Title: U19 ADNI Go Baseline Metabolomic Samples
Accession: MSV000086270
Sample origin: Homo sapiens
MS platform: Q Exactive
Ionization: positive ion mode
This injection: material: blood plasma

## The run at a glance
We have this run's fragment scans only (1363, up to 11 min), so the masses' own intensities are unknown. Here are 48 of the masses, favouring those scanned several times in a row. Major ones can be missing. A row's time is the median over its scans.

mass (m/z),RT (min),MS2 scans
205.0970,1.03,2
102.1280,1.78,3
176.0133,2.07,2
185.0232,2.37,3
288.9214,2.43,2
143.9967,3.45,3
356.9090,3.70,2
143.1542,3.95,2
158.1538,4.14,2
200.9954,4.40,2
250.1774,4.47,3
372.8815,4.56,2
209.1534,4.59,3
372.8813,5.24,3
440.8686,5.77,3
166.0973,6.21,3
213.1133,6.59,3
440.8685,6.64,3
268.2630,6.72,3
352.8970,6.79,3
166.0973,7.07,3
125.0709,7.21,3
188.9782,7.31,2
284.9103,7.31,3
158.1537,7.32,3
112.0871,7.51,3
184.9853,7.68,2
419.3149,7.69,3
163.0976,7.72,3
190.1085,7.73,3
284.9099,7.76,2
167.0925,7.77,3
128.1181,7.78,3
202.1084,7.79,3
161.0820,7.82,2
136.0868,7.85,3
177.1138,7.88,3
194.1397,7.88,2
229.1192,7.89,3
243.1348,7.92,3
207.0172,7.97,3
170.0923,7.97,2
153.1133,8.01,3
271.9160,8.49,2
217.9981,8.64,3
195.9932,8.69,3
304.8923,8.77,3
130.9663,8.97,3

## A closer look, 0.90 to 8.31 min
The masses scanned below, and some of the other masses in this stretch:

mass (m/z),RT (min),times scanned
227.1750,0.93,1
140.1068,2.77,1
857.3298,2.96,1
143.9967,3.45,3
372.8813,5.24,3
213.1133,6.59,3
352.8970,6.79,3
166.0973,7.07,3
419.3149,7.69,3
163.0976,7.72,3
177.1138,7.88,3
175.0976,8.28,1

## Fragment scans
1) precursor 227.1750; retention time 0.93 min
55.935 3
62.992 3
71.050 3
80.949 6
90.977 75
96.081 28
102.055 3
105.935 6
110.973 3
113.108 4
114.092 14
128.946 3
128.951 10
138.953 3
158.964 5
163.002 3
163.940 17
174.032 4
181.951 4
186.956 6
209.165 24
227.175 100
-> Ion formula probably C12H23N2O2+.

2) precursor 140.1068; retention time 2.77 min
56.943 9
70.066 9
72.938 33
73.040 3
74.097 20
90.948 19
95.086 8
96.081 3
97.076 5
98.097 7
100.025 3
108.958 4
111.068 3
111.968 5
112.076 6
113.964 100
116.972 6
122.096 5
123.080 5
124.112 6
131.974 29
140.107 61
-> Ion formula probably C8H14NO+. Some main peaks are unassigned, so the spectrum may be mixed.

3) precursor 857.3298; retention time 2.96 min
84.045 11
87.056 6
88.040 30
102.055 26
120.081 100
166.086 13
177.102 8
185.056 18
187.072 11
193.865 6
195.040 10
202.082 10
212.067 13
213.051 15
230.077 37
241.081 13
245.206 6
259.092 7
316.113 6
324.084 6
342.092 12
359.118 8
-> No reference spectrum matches. Formula: undetermined. Fragments with one fitting formula: 120.081 C8H10N+, 102.055 C4H8NO2+, 88.040 C3H6NO2+, 87.056 C3H7N2O+, 84.045 C4H6NO+.

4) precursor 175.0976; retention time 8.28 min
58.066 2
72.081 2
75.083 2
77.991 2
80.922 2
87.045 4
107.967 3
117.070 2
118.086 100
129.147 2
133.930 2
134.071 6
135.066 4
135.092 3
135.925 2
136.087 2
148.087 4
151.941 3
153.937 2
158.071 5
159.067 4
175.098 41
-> Ion formula probably C9H11N4+. This ion alone may not settle the call. Some main peaks are unassigned, so the spectrum may be mixed.

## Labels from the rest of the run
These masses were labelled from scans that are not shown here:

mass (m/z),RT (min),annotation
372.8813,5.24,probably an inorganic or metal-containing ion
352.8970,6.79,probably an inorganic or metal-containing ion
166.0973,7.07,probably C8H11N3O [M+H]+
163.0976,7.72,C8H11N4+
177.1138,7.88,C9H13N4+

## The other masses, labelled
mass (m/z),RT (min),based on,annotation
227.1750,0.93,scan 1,tentatively C12H23N2O2+
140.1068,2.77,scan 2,tentatively C8H14NO+ (the spectrum may be mixed)
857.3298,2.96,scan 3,unassigned
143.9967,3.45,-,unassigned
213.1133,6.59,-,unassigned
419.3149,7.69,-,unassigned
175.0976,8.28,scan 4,tentatively C9H11N4+ (the spectrum may be mixed)